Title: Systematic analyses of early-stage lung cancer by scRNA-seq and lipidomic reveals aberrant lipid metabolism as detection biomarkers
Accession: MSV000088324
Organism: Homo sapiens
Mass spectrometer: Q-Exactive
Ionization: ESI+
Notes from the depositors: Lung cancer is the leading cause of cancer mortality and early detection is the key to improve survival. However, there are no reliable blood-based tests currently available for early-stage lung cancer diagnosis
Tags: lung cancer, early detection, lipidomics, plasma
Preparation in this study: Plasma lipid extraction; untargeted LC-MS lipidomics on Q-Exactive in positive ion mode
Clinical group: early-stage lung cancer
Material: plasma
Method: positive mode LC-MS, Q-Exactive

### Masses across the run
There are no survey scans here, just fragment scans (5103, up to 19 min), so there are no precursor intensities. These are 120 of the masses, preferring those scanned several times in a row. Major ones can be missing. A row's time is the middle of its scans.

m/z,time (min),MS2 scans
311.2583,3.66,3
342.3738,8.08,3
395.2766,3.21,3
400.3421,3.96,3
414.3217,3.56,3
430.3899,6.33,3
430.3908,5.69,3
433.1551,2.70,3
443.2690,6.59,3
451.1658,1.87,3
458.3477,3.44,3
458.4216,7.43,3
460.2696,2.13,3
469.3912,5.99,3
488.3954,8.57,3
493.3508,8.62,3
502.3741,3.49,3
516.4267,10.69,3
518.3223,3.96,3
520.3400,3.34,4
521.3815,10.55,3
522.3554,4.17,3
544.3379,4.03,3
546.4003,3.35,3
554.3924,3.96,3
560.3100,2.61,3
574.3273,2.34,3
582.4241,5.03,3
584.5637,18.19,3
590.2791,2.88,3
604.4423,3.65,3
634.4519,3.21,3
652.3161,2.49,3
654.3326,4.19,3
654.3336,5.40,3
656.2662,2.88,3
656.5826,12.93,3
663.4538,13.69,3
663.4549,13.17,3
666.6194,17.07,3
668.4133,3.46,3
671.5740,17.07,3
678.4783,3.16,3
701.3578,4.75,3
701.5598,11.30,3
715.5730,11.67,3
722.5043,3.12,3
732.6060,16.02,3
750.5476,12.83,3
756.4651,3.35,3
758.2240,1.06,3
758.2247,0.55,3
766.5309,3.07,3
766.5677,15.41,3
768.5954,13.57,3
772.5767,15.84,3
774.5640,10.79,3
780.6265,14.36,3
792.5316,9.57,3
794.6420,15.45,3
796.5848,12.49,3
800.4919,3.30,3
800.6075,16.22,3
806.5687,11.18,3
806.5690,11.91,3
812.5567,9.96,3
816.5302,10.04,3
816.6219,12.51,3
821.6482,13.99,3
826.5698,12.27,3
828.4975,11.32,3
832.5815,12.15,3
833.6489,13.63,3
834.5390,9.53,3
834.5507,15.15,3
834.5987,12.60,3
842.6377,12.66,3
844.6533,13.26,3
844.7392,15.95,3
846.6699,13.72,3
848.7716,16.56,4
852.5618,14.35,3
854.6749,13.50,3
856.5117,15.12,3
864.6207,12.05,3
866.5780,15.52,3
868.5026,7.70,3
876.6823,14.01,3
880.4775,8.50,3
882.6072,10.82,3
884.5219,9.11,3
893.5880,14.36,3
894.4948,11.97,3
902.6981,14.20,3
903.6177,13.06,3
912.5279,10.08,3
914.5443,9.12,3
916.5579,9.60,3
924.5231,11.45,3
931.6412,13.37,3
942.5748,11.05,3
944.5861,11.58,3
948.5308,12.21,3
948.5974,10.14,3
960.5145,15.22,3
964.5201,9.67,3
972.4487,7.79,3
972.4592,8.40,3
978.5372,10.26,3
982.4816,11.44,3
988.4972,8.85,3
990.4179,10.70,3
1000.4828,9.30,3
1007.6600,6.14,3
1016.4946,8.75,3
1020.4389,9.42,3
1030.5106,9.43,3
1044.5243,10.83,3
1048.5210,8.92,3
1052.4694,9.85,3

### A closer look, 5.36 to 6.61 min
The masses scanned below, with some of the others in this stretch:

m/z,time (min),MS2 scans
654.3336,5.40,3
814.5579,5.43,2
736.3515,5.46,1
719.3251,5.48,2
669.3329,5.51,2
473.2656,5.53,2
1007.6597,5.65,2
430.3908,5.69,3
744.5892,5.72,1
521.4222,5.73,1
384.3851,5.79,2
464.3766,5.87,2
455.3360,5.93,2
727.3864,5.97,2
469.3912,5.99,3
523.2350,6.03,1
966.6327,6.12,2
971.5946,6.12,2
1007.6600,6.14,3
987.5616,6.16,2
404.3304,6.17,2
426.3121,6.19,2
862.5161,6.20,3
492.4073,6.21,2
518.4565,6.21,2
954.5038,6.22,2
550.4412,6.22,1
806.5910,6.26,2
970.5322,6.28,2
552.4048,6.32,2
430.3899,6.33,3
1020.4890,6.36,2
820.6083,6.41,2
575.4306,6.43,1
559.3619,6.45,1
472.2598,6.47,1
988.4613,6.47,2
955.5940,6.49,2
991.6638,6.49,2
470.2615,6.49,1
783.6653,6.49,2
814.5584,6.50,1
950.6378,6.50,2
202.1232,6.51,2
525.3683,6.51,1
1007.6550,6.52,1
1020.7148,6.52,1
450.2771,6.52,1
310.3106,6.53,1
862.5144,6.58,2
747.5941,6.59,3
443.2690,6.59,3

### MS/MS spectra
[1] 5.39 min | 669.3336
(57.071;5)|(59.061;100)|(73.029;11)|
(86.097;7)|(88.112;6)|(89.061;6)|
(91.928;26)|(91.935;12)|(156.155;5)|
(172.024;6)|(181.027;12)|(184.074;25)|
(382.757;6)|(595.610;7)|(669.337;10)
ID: Ion formula probably C34H55O9P2+. This scan alone may not settle the call. Much of the strong signal is not assigned to this ion.

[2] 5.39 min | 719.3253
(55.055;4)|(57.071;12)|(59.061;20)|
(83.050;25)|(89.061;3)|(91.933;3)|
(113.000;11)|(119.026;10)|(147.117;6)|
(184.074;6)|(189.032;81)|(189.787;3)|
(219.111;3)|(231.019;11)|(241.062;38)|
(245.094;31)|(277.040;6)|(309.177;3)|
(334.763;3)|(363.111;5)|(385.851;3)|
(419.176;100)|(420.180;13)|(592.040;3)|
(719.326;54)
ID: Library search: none. No confident formula. Low-mass fragments fit 147.117 C11H15+, 59.061 C2H7N2+, 57.071 C4H9+.

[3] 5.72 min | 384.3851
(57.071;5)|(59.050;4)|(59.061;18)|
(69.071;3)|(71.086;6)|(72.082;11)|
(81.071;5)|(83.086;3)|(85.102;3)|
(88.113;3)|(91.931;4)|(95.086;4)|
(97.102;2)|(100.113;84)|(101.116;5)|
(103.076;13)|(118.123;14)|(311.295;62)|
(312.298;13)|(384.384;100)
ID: [M+H]+ of C24H49NO2; a weak lead is Diethylaminoethyl stearate, CCCCCCCCCCCCCCCCCC(=O)OCCN(CC)CC or something close to it. Estimated probability 0.59. Class: Fatty Acyls.
Peak assignments:
m/z 384.384 C24H50NO2+ precursor
m/z 311.295 C20H39O2+ (C4H11N lost)
m/z 118.123 C6H16NO+
m/z 103.076 C5H11O2+
m/z 100.113 C6H14N+
m/z 95.086 C7H11+
m/z 81.071 C6H9+
m/z 72.082 C4H10N+
m/z 71.086 C5H11+
m/z 59.050 C3H7O+
m/z 57.071 C4H9+

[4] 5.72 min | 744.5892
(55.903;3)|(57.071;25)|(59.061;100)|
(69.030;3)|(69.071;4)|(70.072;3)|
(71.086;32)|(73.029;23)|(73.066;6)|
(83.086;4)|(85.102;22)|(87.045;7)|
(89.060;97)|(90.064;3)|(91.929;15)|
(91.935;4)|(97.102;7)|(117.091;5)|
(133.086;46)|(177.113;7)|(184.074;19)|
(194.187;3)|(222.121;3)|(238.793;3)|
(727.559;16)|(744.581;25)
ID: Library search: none. No confident formula. Low-mass fragments fit 97.102 C7H13+, 89.060 C4H9O2+, 87.045 C4H7O2+, 85.102 C6H13+, 73.029 C3H5O2+, 71.086 C5H11+, 59.061 C2H7N2+, 57.071 C4H9+. Possible markers: 89.060 (polyethylene glycol unit).

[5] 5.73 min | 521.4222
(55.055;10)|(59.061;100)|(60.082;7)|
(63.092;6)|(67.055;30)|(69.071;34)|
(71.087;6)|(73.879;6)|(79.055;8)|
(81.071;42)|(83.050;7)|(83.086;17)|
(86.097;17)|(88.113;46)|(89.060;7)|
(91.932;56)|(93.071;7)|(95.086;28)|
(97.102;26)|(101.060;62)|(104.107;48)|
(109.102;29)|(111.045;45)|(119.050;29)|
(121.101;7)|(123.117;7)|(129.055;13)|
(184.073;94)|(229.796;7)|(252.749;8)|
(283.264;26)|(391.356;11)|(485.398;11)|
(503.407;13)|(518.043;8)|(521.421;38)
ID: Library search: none. No confident formula. Low-mass fragments fit 123.117 C9H15+, 109.102 C8H13+, 104.107 C5H14NO+, 97.102 C7H13+, 95.086 C7H11+, 93.071 C7H9+, 89.060 C4H9O2+, 88.113 C5H14N+, 86.097 C5H12N+, 83.086 C6H11+, 81.071 C6H9+, 79.055 C6H7+, 71.087 C5H11+, 69.071 C5H9+, 67.055 C5H7+, 60.082 C3H10N+, 59.061 C2H7N2+, 55.055 C4H7+. Possible markers: 104.107 (choline).

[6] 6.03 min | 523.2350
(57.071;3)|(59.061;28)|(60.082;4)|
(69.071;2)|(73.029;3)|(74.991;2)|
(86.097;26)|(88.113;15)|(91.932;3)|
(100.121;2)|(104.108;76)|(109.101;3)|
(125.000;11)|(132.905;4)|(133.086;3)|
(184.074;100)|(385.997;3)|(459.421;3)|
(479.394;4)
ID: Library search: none. No confident formula. Low-mass fragments fit 104.108 C5H14NO+, 88.113 C5H14N+, 86.097 C5H12N+, 59.061 C2H7N2+. Possible markers: 104.108 (choline).

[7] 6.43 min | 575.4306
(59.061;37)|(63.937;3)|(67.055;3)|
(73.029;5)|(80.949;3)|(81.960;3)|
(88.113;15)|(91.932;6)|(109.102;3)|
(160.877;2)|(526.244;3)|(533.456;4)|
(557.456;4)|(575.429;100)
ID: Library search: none. No confident formula. Low-mass fragments fit 109.102 C8H13+, 88.113 C5H14N+, 73.029 C3H5O2+, 67.055 C5H7+, 59.061 C2H7N2+.

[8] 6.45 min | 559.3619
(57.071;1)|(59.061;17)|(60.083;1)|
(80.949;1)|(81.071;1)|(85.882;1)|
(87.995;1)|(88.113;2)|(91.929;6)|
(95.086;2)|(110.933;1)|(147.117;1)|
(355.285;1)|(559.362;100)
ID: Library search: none. No confident formula. Low-mass fragments fit 95.086 C7H11+, 88.113 C5H14N+, 81.071 C6H9+, 59.061 C2H7N2+, 57.071 C4H9+.

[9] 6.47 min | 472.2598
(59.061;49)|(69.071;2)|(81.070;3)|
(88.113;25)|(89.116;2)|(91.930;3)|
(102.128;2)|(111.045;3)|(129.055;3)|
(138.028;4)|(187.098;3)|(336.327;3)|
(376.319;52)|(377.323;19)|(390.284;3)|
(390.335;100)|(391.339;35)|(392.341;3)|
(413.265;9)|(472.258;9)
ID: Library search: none. No confident formula. Low-mass fragments fit 88.113 C5H14N+, 59.061 C2H7N2+.

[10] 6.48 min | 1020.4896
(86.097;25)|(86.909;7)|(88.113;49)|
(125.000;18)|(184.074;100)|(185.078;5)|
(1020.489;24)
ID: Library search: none. No confident formula. Low-mass fragments fit 88.113 C5H14N+, 86.097 C5H12N+.

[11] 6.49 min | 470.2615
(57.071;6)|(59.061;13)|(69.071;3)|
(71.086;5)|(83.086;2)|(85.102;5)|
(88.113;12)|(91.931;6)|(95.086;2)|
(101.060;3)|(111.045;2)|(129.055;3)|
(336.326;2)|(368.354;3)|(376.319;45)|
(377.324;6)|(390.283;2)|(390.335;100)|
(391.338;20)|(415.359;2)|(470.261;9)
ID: Ion formula probably C23H46BrNNaO2+. Estimated probability 0.66.
Structure candidates for C23H46BrNO2 [M+Na]+, most likely first:
0.07 23-bromo-N-hydroxytricosanamide, O=C(CCCCCCCCCCCCCCCCCCCCCCBr)NO
0.03 N-bromo-N-hydroxytricosanamide, CCCCCCCCCCCCCCCCCCCCCCC(=O)N(O)Br
0.90 something else
Peak assignments:
m/z 470.261 C23H46BrNNaO2+ precursor
m/z 390.335 C23H45NNaO2+ (HBr lost)
m/z 376.319 C22H43NNaO2+ (CH3Br lost)
m/z 88.113 C5H14N+
m/z 85.102 C6H13+
m/z 71.086 C5H11+
m/z 57.071 C4H9+

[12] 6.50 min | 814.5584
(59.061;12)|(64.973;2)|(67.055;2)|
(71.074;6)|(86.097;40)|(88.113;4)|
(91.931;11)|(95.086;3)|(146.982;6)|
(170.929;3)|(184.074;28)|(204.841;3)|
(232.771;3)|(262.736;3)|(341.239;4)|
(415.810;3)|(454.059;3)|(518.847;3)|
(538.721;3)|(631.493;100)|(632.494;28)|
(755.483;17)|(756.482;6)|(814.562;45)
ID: Likely the lipid PC 34:1;O2 (C42H82NO10P, [M+Na]+). Estimated probability 0.78.
Peak assignments:
m/z 814.562 C42H82NNaO10P+ precursor
m/z 756.482 C38H72NNaO10P+ (C4H10 lost)
m/z 755.483 C39H73NaO10P+ (C3H9N lost)
m/z 146.982 C2H5NaO4P+
m/z 88.113 C5H14N+
m/z 86.097 C5H12N+

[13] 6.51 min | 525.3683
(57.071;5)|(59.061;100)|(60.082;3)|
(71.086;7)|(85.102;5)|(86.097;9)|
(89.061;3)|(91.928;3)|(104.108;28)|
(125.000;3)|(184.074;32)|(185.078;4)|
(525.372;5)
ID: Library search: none. Tentative formulas, best first: C32H49N2O4+ 0.26. Low-mass fragments fit 104.108 C5H14NO+, 86.097 C5H12N+, 71.086 C5H11+, 59.061 C2H7N2+, 57.071 C4H9+. Possible markers: 104.108 (choline).

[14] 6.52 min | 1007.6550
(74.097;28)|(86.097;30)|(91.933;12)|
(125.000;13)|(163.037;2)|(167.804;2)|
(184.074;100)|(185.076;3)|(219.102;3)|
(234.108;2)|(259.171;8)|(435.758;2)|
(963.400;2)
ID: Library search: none. No confident formula. Low-mass fragments fit 86.097 C5H12N+, 74.097 C4H12N+.

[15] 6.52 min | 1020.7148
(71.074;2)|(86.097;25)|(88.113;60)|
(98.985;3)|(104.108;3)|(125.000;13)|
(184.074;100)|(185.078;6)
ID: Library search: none. No confident formula. Low-mass fragments fit 88.113 C5H14N+, 86.097 C5H12N+.

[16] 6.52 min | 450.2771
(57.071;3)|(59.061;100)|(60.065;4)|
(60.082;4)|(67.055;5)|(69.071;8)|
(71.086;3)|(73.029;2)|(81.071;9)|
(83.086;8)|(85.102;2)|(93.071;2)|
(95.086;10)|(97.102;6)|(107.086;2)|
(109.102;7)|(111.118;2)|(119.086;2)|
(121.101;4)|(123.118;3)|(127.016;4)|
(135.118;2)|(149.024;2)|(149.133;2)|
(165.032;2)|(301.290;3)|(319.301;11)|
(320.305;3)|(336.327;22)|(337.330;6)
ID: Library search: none. No confident formula. Low-mass fragments fit 109.102 C8H13+, 97.102 C7H13+, 95.086 C7H11+, 83.086 C6H11+, 81.071 C6H9+, 69.071 C5H9+, 67.055 C5H7+, 59.061 C2H7N2+.

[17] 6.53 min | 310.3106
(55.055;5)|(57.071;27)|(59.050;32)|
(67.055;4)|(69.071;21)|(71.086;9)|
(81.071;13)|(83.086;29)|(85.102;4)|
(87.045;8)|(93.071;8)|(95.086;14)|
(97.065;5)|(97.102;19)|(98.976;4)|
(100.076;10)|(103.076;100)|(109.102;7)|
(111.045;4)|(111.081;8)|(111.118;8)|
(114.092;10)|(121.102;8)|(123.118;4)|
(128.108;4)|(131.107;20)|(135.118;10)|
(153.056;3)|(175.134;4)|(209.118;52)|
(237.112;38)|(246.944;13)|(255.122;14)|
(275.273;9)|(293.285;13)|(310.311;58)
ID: Ion formula probably C20H40NO+. Much of the strong signal is not assigned to this ion.

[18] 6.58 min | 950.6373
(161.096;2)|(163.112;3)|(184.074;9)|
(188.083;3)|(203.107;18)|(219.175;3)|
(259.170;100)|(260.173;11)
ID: Ion formula probably C56H88NO11+. Estimated probability 0.51.
Peak assignments:
m/z 259.170 C17H23O2+
m/z 203.107 C13H15O2+

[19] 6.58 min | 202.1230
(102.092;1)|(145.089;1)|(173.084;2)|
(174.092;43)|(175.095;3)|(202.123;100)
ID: [M+H]+ of C13H15NO; best candidate, uncertain: 6-ethoxy-2,4-dimethylquinoline, CCOc1ccc2nc(C)cc(C)c2c1. Estimated probability 0.66.
Structure candidates for C13H15NO [M+H]+, most likely first:
0.66 6-ethoxy-2,4-dimethylquinoline, CCOc1ccc2nc(C)cc(C)c2c1
0.34 something else
Peak assignments:
m/z 202.123 C13H16NO+ precursor
m/z 174.092 C11H12NO+ (C2H4 lost)

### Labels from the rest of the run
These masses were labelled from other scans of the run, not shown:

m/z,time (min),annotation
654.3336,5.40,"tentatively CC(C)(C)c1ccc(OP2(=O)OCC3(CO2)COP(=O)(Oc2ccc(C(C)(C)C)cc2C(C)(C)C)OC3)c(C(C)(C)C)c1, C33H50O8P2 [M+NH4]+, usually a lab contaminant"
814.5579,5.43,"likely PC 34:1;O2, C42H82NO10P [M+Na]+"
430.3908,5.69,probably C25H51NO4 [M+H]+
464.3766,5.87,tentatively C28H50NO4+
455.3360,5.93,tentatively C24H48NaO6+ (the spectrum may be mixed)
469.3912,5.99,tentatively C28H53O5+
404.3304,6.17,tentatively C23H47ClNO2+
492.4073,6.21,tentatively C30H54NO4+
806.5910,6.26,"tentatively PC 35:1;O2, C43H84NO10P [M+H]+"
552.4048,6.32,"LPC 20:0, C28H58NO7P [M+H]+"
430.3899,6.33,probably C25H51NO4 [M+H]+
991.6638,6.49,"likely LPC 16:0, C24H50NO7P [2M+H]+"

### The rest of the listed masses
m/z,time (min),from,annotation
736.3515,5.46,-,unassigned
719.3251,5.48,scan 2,unassigned
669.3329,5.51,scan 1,tentatively C34H55O9P2+ (the spectrum may be mixed)
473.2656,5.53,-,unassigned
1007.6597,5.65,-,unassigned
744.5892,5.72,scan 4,unassigned
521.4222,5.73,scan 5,unassigned
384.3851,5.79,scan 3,"tentatively Diethylaminoethyl stearate or an isomer, C24H49NO2 [M+H]+, usually a lab contaminant"
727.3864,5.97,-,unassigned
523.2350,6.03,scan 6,unassigned
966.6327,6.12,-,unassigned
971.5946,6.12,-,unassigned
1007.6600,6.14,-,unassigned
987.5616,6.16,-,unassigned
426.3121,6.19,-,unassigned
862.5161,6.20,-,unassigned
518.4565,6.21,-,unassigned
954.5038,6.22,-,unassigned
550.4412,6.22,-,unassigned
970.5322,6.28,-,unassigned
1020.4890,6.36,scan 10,unassigned
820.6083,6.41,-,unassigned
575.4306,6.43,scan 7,unassigned
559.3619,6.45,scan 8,unassigned
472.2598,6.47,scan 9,unassigned
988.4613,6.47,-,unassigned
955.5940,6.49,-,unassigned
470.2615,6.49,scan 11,tentatively C23H46BrNNaO2+
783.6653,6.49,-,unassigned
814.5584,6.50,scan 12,"likely PC 34:1;O2, C42H82NO10P [M+Na]+"
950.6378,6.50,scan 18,tentatively C56H88NO11+
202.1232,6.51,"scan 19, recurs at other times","tentatively 6-ethoxy-2,4-dimethylquinoline, C13H15NO [M+H]+ (perhaps background, or a peak's tail)"
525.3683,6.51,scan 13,unassigned
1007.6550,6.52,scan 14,unassigned
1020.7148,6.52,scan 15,unassigned
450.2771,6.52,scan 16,unassigned
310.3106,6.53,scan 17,tentatively C20H40NO+ (the spectrum may be mixed)
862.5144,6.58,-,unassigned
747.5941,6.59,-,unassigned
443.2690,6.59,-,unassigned